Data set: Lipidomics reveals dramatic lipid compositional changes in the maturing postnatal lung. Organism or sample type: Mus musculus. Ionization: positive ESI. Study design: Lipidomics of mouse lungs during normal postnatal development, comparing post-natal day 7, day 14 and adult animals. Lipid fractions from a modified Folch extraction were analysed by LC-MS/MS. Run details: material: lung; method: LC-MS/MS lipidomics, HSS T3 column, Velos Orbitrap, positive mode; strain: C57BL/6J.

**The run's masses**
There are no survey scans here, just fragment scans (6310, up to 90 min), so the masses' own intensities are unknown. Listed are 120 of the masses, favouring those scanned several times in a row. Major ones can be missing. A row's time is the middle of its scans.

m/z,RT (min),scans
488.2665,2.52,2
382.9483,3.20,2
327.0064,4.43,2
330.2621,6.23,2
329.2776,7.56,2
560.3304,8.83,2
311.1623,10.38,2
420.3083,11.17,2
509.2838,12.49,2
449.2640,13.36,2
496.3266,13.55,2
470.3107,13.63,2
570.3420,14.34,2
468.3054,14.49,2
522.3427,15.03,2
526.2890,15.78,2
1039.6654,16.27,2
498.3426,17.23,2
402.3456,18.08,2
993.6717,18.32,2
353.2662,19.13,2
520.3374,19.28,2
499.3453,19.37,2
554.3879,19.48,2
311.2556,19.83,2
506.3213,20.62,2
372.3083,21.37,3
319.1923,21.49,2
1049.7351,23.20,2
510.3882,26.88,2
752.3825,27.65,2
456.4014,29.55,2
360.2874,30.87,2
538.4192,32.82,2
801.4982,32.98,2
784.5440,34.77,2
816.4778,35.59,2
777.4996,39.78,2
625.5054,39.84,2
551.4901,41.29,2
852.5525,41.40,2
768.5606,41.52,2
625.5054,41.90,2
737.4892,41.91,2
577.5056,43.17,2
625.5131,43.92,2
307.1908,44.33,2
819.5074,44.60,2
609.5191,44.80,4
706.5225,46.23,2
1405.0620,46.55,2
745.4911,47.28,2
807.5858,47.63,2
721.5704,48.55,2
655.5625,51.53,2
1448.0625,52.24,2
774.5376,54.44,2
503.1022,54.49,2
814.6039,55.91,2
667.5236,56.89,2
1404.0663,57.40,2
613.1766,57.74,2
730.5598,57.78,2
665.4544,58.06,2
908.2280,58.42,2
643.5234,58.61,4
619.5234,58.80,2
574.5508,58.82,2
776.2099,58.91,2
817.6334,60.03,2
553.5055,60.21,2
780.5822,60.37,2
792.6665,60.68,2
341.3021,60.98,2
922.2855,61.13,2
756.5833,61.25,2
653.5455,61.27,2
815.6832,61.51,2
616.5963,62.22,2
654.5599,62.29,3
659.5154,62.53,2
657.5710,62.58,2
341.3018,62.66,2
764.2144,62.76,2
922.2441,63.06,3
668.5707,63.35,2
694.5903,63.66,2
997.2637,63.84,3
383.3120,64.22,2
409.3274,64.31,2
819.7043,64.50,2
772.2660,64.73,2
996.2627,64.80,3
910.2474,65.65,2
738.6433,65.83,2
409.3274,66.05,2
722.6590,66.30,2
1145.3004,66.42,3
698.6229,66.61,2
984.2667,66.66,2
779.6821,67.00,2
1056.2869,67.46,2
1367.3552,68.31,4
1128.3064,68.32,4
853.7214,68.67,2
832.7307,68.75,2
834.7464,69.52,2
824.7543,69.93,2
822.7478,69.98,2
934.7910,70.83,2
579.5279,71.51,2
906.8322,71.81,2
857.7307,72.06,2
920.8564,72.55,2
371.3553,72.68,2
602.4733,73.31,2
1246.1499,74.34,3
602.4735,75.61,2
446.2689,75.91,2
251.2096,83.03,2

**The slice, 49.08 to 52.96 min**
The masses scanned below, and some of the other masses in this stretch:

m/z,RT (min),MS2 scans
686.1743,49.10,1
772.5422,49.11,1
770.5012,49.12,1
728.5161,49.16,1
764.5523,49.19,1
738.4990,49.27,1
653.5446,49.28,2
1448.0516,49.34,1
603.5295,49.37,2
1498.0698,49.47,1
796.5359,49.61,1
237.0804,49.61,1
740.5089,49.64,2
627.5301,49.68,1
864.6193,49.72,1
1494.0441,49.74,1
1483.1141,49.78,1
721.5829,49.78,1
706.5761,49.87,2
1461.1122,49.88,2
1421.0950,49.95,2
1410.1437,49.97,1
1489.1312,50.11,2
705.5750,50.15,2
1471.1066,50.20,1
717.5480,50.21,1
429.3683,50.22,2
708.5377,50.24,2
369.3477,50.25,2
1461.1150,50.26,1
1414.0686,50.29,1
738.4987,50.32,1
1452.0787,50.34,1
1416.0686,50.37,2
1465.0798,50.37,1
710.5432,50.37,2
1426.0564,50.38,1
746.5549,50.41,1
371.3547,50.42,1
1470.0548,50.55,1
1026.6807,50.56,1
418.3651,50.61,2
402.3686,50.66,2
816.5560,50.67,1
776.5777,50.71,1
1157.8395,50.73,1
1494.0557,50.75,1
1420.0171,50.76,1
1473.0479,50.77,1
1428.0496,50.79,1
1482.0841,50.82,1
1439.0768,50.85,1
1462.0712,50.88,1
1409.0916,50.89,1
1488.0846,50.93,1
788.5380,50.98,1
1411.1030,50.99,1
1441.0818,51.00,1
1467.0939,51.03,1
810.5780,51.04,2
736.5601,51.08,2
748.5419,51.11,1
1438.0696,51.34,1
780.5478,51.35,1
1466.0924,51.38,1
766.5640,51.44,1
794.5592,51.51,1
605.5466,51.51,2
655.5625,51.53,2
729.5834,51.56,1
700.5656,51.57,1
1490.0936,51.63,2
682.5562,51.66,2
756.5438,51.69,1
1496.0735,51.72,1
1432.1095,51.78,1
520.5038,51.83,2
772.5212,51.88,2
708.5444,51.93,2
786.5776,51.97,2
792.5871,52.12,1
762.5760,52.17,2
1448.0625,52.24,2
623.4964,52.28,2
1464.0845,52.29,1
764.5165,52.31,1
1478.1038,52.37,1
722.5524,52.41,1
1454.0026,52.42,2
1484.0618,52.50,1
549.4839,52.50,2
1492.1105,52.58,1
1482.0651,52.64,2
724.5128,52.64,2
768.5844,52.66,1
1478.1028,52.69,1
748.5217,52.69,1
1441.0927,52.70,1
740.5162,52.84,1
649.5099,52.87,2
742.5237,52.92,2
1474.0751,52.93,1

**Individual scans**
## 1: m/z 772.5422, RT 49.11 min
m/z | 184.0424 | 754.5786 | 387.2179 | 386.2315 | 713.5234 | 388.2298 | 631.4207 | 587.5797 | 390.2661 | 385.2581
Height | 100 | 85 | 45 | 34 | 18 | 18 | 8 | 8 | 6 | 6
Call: Tentatively the lipid PS 36:1 (C42H80NO10P, [M+H-H2O]+).
Peak formulas, by exact mass: 387.2179: C26H29NO2+• | 386.2315: C23H32NO4+ | 385.2581: C21H37O6+

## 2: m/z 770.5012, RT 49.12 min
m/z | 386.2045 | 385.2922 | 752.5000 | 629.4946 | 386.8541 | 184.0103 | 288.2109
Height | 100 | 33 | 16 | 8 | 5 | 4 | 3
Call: Best ion formula, uncertain: C45H73NO7P+. A better scan would help confirm this.

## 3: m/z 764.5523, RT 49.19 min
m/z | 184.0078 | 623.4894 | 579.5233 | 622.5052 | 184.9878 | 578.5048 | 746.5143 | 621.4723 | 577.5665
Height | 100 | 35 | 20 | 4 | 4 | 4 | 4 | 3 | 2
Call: Best ion formula, uncertain: C44H79NO7P+.

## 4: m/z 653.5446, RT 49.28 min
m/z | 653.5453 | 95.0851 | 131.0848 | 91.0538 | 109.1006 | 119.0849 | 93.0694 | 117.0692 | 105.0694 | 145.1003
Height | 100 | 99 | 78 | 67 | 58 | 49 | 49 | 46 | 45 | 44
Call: The ion is C43H73O4+. Likely class: Glycerolipids.
Peak formulas, by exact mass: 653.5453: C43H73O4+ precursor | 145.1003: C11H13+ | 131.0848: C10H11+ | 119.0849: C9H11+ | 117.0692: C9H9+ | 109.1006: C8H13+ | 105.0694: C8H9+ | 95.0851: C7H11+ | 93.0694: C7H9+ | 91.0538: C7H7+

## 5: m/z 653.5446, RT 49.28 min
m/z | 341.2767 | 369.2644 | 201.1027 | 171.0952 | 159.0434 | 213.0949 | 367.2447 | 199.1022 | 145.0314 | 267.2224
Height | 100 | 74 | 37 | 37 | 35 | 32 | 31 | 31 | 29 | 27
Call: The ion is C43H73O4+. A better scan would help confirm this. Some main peaks are unassigned, so the spectrum may be mixed.

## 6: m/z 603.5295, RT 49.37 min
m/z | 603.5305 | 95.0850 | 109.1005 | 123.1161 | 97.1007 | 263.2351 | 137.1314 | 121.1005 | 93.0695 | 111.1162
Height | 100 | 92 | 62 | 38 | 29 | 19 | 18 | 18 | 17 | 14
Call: Ion C39H71O4+, likely [M+H-H2O]+ of C39H72O5; structure open. Likely class: Glycerolipids.
Peak formulas, by exact mass: 603.5305: C39H71O4+ precursor | 263.2351: C18H31O+ | 137.1314: C10H17+ | 123.1161: C9H15+ | 121.1005: C9H13+ | 111.1162: C8H15+ | 109.1005: C8H13+ | 97.1007: C7H13+ | 95.0850: C7H11+ | 93.0695: C7H9+

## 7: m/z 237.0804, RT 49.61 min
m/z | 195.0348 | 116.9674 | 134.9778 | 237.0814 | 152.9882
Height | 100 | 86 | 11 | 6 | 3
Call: Likely inorganic or metal-containing ion.

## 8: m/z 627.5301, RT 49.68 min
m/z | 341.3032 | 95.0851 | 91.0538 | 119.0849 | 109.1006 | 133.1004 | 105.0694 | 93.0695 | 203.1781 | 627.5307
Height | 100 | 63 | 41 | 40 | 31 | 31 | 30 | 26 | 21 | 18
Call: Ion C41H71O4+, likely [M+H-H2O]+ of C41H72O5; structure open. Likely class: Glycerolipids.
Peak formulas, by exact mass: 627.5307: C41H71O4+ precursor | 341.3032: C21H41O3+ | 203.1781: C15H23+ | 133.1004: C10H13+ | 119.0849: C9H11+ | 109.1006: C8H13+ | 105.0694: C8H9+ | 95.0851: C7H11+ | 93.0695: C7H9+ | 91.0538: C7H7+

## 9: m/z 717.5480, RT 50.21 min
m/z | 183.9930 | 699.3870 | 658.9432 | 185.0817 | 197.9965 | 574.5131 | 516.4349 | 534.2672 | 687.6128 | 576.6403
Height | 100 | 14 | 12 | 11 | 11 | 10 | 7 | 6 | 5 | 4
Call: Formula candidates: C39H78N2O7P+ 0.30. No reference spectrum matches.

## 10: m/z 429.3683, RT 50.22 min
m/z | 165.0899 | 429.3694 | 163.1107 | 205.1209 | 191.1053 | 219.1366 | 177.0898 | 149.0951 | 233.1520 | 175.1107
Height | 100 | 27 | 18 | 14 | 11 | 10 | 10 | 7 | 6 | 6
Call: The ion is C29H49O2+. Likely class: Prenol lipids.
Peak formulas, by exact mass: 429.3694: C29H49O2+ precursor | 233.1520: C15H21O2+ loss of C14H28 | 219.1366: C14H19O2+ | 205.1209: C13H17O2+ | 191.1053: C12H15O2+ | 177.0898: C11H13O2+ | 175.1107: C12H15O+ | 165.0899: C10H13O2+ | 163.1107: C11H15O+ | 149.0951: C10H13O+

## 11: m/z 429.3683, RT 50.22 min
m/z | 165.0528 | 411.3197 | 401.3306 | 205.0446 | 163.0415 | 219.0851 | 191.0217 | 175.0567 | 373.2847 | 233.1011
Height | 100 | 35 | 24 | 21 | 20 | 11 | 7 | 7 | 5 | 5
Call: The ion is C29H49O2+. A better scan would help confirm this. Some main peaks are unassigned, so the spectrum may be mixed.

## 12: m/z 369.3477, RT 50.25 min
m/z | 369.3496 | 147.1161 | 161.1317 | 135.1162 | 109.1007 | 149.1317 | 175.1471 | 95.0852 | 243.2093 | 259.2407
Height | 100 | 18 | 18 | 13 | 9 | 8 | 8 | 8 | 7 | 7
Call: Tentatively Cholesterol, CC(C)CCCC(C)C1CCC2C3CC=C4CC(O)CCC4(C)C3CCC12C or a related isomer (C27H46O, [M+H-H2O]+). Likely class: Steroids and steroid derivatives.
Ranked candidates for C27H46O [M+H-H2O]+: Cholesterol, CC(C)CCCC(C)C1CCC2C3CC=C4CC(O)CCC4(C)C3CCC12C, p=31% | other, p=69%
Peak formulas, by exact mass: 369.3496: C27H45+ precursor | 259.2407: C19H31+ loss of C8H14 | 243.2093: C18H27+ loss of C9H18 | 175.1471: C13H19+ loss of C14H26 | 161.1317: C12H17+ | 149.1317: C11H17+ | 147.1161: C11H15+ | 135.1162: C10H15+ | 109.1007: C8H13+ | 95.0852: C7H11+

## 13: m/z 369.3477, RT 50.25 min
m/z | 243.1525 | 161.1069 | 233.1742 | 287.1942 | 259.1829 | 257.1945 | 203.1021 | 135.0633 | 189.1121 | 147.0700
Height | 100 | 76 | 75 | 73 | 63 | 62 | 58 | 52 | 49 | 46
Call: The ion is C27H45+. A better scan would help confirm this. Some main peaks are unassigned, so the spectrum may be mixed.

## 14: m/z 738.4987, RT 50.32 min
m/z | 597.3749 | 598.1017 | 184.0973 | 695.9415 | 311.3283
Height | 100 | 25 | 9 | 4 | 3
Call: Formula candidates: C39H74NNaO8P+ 0.13. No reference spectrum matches.

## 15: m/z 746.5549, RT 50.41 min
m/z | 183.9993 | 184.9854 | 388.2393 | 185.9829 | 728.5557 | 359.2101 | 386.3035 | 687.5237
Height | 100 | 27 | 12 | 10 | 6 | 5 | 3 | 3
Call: Formula candidates: C41H82NO6P2+ 0.45. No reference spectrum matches.

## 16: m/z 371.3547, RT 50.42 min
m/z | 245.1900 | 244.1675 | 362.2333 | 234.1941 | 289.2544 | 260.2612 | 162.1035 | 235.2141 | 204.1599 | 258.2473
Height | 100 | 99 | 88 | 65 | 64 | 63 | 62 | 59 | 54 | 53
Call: No confident formula. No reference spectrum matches.

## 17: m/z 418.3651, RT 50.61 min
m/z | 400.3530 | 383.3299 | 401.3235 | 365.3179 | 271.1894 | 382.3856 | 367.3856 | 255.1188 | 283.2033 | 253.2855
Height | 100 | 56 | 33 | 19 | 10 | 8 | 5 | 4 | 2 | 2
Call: Ion C27H48NO2+, likely [M+NH4]+ of C27H44O2; structure open.

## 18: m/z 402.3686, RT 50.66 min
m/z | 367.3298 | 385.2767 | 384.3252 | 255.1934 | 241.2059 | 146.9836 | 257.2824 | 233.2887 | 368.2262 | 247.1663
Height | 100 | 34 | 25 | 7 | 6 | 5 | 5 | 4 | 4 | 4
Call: The ion is C27H48NO+. A better scan would help confirm this.

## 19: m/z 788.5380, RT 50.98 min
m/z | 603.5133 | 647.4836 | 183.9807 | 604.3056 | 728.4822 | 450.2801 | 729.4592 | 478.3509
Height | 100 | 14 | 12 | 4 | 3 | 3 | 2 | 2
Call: The ion is C42H79NO10P+. Likely class: Glycerophospholipids. A better scan would help confirm this.
Peak formulas, by exact mass: 647.4836: C39H67O7+ | 603.5133: C35H71O7+ loss of C7H8NO3P

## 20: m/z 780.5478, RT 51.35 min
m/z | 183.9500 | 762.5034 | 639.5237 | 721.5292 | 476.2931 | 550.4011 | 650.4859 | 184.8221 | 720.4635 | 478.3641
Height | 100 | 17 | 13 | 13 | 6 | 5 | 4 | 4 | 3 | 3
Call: Best ion formula, uncertain: C44H79NO8P+. Some main peaks are unassigned, so the spectrum may be mixed.

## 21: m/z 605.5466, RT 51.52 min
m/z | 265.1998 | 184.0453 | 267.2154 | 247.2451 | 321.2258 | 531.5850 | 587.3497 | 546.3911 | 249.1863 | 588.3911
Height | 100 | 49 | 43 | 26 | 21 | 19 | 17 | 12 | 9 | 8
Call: Best ion formula, uncertain: C39H73O4+. Some main peaks are unassigned, so the spectrum may be mixed.

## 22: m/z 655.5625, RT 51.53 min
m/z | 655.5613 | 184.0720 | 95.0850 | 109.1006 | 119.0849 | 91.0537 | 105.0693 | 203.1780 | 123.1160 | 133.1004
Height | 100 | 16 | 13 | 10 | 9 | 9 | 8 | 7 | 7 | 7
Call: Small ions: 133.1004 C10H13+, 123.1160 C9H15+, 119.0849 C9H11+, 109.1006 C8H13+, 105.0693 C8H9+, 95.0850 C7H11+, 91.0537 C7H7+. Often a marker: 91.0537 (benzyl or tropylium); isomers are possible. No confident formula. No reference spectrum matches.

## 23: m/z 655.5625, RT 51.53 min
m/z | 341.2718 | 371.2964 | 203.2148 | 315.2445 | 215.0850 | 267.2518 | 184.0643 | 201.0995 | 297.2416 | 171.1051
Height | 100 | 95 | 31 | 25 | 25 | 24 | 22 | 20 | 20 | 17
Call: The ion is C43H75O4+. A better scan would help confirm this.

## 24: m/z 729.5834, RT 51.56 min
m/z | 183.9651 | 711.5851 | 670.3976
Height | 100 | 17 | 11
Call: Formula candidates: C41H82N2O6P+ 0.11. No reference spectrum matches.

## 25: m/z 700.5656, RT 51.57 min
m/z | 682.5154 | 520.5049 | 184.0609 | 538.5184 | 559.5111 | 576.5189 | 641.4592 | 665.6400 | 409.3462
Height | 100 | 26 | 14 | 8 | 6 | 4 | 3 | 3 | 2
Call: Best ion formula, uncertain: C40H78NO8+. Some main peaks are unassigned, so the spectrum may be mixed.

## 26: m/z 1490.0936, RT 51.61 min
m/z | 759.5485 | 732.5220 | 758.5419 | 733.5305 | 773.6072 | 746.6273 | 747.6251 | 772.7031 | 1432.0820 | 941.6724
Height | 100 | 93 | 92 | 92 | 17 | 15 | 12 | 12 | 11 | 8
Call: Best ion formula, uncertain: C80H160N2NaO16P2+. This ion alone may not settle the call. Some main peaks are unassigned, so the spectrum may be mixed.

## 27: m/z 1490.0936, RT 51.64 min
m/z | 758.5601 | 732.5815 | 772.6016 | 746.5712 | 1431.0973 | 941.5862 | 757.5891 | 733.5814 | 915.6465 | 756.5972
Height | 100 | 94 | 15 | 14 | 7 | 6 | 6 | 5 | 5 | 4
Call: Best ion formula, uncertain: C80H160N2NaO16P2+. This ion alone may not settle the call. Some main peaks are unassigned, so the spectrum may be mixed.

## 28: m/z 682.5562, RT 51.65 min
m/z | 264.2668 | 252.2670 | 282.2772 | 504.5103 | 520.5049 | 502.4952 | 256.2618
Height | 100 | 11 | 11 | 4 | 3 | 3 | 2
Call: Tentatively the lipid HexCer 34:1;O2 (C40H77NO8, [M+H-H2O]+).
Peak formulas, by exact mass: 504.5103: C34H66NO+ loss of C6H10O6 | 282.2772: C18H36NO+ | 264.2668: C18H34N+ | 252.2670: C17H34N+

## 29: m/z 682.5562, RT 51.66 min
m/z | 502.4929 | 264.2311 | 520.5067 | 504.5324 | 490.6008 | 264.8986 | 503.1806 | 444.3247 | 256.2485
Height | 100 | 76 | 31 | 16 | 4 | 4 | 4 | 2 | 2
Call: The ion is C40H76NO7+. A better scan would help confirm this.

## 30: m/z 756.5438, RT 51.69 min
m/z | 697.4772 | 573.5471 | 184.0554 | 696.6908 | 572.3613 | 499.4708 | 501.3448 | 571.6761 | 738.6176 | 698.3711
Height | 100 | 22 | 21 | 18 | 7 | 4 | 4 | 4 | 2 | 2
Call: Tentatively the lipid PC 32:0 (C40H80NO8P, [M+Na]+).
Peak formulas, by exact mass: 697.4772: C37H71NaO8P+ loss of C3H9N | 499.4708: C31H63O4+

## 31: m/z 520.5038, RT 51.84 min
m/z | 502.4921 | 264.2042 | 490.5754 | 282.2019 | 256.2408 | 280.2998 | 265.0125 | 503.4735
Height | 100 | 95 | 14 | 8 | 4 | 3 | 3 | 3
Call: The ion is C34H66NO2+. A better scan would help confirm this. Some main peaks are unassigned, so the spectrum may be mixed.

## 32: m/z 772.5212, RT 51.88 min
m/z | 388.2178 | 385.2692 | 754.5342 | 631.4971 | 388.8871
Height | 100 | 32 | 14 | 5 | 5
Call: Likely the lipid PE O-40:9 (C45H74NO7P, [M+H]+). A better scan would help confirm this.
Peak formulas, by exact mass: 385.2692: C18H42O6P+

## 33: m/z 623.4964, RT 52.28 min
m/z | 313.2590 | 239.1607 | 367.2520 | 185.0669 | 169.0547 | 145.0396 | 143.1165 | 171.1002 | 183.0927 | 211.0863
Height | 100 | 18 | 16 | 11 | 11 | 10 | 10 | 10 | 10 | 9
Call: The ion is C41H67O4+. A better scan would help confirm this. Some main peaks are unassigned, so the spectrum may be mixed.

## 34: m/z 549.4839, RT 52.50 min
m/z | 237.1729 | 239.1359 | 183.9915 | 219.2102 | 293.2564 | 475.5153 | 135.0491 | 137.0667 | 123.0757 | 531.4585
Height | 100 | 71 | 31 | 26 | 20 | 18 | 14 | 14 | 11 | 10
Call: The ion is C35H65O4+. A better scan would help confirm this. Some main peaks are unassigned, so the spectrum may be mixed.

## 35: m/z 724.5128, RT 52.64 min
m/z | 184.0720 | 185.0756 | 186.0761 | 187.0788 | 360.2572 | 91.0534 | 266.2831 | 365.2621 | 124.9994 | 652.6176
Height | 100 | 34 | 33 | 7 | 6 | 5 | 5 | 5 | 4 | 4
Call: Best ion formula, uncertain: C41H73NO7P+. What was isolated is the M+2 isotope of that ion.

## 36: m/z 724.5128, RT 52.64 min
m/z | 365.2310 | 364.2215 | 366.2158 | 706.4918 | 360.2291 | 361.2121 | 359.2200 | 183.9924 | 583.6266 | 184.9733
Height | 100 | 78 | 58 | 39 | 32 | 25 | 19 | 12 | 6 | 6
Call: Best ion formula, uncertain: C41H73NO7P+. What was isolated is the M+2 isotope of that ion.

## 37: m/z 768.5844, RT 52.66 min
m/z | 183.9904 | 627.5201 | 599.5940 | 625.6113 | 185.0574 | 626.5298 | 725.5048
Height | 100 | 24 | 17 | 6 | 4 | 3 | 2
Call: Ion C44H83NO7P+, likely [M+H-H2O]+ of C44H84NO8P; structure open. Likely class: Glycerophospholipids.
Peak formulas, by exact mass: 625.6113: C40H81O4+ loss of C4H2NO3P | 599.5940: C38H79O4+ loss of C6H4NO3P | 183.9904: C7H5O4P+•

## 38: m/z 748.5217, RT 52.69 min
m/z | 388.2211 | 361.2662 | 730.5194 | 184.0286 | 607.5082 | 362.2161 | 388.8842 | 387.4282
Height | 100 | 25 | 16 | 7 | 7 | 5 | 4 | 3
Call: Ion C43H75NO7P+, likely [M+H]+ of C43H74NO7P; structure open. Likely class: Glycerophospholipids. A better scan would help confirm this.
Peak formulas, by exact mass: 607.5082: C41H67O3+ loss of C2H8NO4P | 388.2211: C19H35NO5P+

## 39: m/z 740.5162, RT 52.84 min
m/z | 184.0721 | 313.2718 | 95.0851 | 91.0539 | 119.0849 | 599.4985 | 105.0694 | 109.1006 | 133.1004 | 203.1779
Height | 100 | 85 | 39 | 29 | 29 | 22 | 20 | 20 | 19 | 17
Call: The ion is C41H75NO8P+. Likely class: Glycerophospholipids.
Peak formulas, by exact mass: 599.4985: C39H67O4+ loss of C2H8NO4P | 313.2718: C19H37O3+ | 203.1779: C15H23+ | 184.0721: C5H15NO4P+ | 133.1004: C10H13+ | 119.0849: C9H11+ | 109.1006: C8H13+ | 105.0694: C8H9+ | 95.0851: C7H11+ | 91.0539: C7H7+

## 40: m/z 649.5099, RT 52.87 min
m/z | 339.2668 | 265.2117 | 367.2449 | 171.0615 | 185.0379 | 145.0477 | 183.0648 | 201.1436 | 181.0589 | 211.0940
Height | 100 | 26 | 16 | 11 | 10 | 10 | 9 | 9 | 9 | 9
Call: Best ion formula, uncertain: C38H69N2O6+.
Peak formulas, by exact mass: 367.2449: C21H35O5+ | 339.2668: C24H35O+ | 265.2117: C12H29N2O4+ | 183.0648: C9H11O4+ | 181.0589: C8H9N2O3+

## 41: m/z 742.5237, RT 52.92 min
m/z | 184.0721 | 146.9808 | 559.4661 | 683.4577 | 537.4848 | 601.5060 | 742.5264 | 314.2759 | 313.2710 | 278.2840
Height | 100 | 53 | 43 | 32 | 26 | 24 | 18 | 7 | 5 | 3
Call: Best ion formula, uncertain: C41H75NO8P+. Likely class: Glycerophospholipids. What was isolated is the M+2 isotope of that ion.

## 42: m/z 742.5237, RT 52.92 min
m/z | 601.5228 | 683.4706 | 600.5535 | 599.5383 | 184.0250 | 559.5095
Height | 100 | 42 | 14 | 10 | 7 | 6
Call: Best ion formula, uncertain: C41H75NO8P+. What was isolated is the M+2 isotope of that ion.

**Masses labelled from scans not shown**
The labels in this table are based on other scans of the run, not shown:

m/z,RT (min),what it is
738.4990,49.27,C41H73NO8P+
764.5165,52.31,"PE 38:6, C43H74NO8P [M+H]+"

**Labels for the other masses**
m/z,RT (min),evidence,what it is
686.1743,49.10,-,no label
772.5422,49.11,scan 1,"tentatively PS 36:1, C42H80NO10P [M+H-H2O]+"
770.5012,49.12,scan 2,tentatively C45H73NO7P+
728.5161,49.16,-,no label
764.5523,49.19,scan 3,tentatively C44H79NO7P+
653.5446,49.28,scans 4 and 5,C43H73O4+
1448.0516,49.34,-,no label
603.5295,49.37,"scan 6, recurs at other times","probably C39H72O5 [M+H-H2O]+ (perhaps background, or a peak's tail)"
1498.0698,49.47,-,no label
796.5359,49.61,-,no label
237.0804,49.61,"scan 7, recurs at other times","probably an inorganic or metal-containing ion (perhaps background, or a peak's tail)"
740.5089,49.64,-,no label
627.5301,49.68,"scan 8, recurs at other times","probably C41H72O5 [M+H-H2O]+ (perhaps background, or a peak's tail)"
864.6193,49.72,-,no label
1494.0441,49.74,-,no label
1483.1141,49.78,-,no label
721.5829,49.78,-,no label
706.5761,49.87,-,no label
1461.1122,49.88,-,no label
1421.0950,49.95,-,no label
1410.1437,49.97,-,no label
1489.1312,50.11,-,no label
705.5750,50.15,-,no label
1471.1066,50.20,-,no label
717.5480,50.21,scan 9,no label
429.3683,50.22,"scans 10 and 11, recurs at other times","C29H49O2+ (perhaps background, or a peak's tail)"
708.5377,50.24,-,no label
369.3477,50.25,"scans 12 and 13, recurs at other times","tentatively Cholesterol or an isomer, C27H46O [M+H-H2O]+ (perhaps background, or a peak's tail)"
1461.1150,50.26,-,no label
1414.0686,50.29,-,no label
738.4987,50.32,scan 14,no label
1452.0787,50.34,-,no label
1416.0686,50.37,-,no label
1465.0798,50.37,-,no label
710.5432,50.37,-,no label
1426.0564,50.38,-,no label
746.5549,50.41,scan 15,no label
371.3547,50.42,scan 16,no label
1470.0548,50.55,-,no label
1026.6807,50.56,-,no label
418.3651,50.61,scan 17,probably C27H44O2 [M+NH4]+
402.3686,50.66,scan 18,probably C27H48NO+
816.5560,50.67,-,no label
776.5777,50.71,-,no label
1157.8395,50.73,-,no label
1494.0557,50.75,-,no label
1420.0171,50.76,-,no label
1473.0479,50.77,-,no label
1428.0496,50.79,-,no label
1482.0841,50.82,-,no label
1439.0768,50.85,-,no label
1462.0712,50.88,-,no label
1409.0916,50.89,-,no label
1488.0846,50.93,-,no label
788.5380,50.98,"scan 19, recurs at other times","probably C42H79NO10P+ (perhaps background, or a peak's tail)"
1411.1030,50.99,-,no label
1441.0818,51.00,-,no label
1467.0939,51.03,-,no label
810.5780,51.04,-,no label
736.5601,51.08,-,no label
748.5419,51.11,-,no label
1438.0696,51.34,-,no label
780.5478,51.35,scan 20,tentatively C44H79NO8P+ (the spectrum may be mixed)
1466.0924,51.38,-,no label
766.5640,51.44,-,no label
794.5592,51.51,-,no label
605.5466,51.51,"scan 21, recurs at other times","tentatively C39H73O4+ (the spectrum may be mixed) (perhaps background, or a peak's tail)"
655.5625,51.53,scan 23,probably C43H75O4+
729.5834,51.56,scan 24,no label
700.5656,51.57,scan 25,tentatively C40H78NO8+ (the spectrum may be mixed)
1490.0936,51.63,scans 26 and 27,tentatively C80H160N2NaO16P2+ (the spectrum may be mixed)
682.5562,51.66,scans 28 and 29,"tentatively HexCer 34:1;O2, C40H77NO8 [M+H-H2O]+"
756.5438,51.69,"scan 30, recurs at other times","tentatively PC 32:0, C40H80NO8P [M+Na]+ (perhaps background, or a peak's tail)"
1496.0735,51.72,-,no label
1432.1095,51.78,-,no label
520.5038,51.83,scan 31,probably C34H66NO2+ (the spectrum may be mixed)
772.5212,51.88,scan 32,"likely PE O-40:9, C45H74NO7P [M+H]+"
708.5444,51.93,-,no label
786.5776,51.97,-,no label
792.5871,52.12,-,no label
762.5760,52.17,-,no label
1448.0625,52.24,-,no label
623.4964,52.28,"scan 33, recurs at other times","probably C41H67O4+ (the spectrum may be mixed) (perhaps background, or a peak's tail)"
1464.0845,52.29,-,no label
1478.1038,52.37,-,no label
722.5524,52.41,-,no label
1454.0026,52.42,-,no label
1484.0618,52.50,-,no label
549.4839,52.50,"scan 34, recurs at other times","probably C35H65O4+ (the spectrum may be mixed) (perhaps background, or a peak's tail)"
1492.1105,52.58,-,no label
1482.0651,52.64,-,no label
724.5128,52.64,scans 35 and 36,perhaps an isotope peak of C41H73NO7P+
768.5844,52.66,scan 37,probably C44H84NO8P [M+H-H2O]+
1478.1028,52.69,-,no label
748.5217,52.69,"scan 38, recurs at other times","probably C43H74NO7P [M+H]+ (perhaps background, or a peak's tail)"
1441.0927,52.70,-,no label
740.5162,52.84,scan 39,C41H75NO8P+
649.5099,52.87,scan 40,tentatively C38H69N2O6+
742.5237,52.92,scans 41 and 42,perhaps an isotope peak of C41H75NO8P+
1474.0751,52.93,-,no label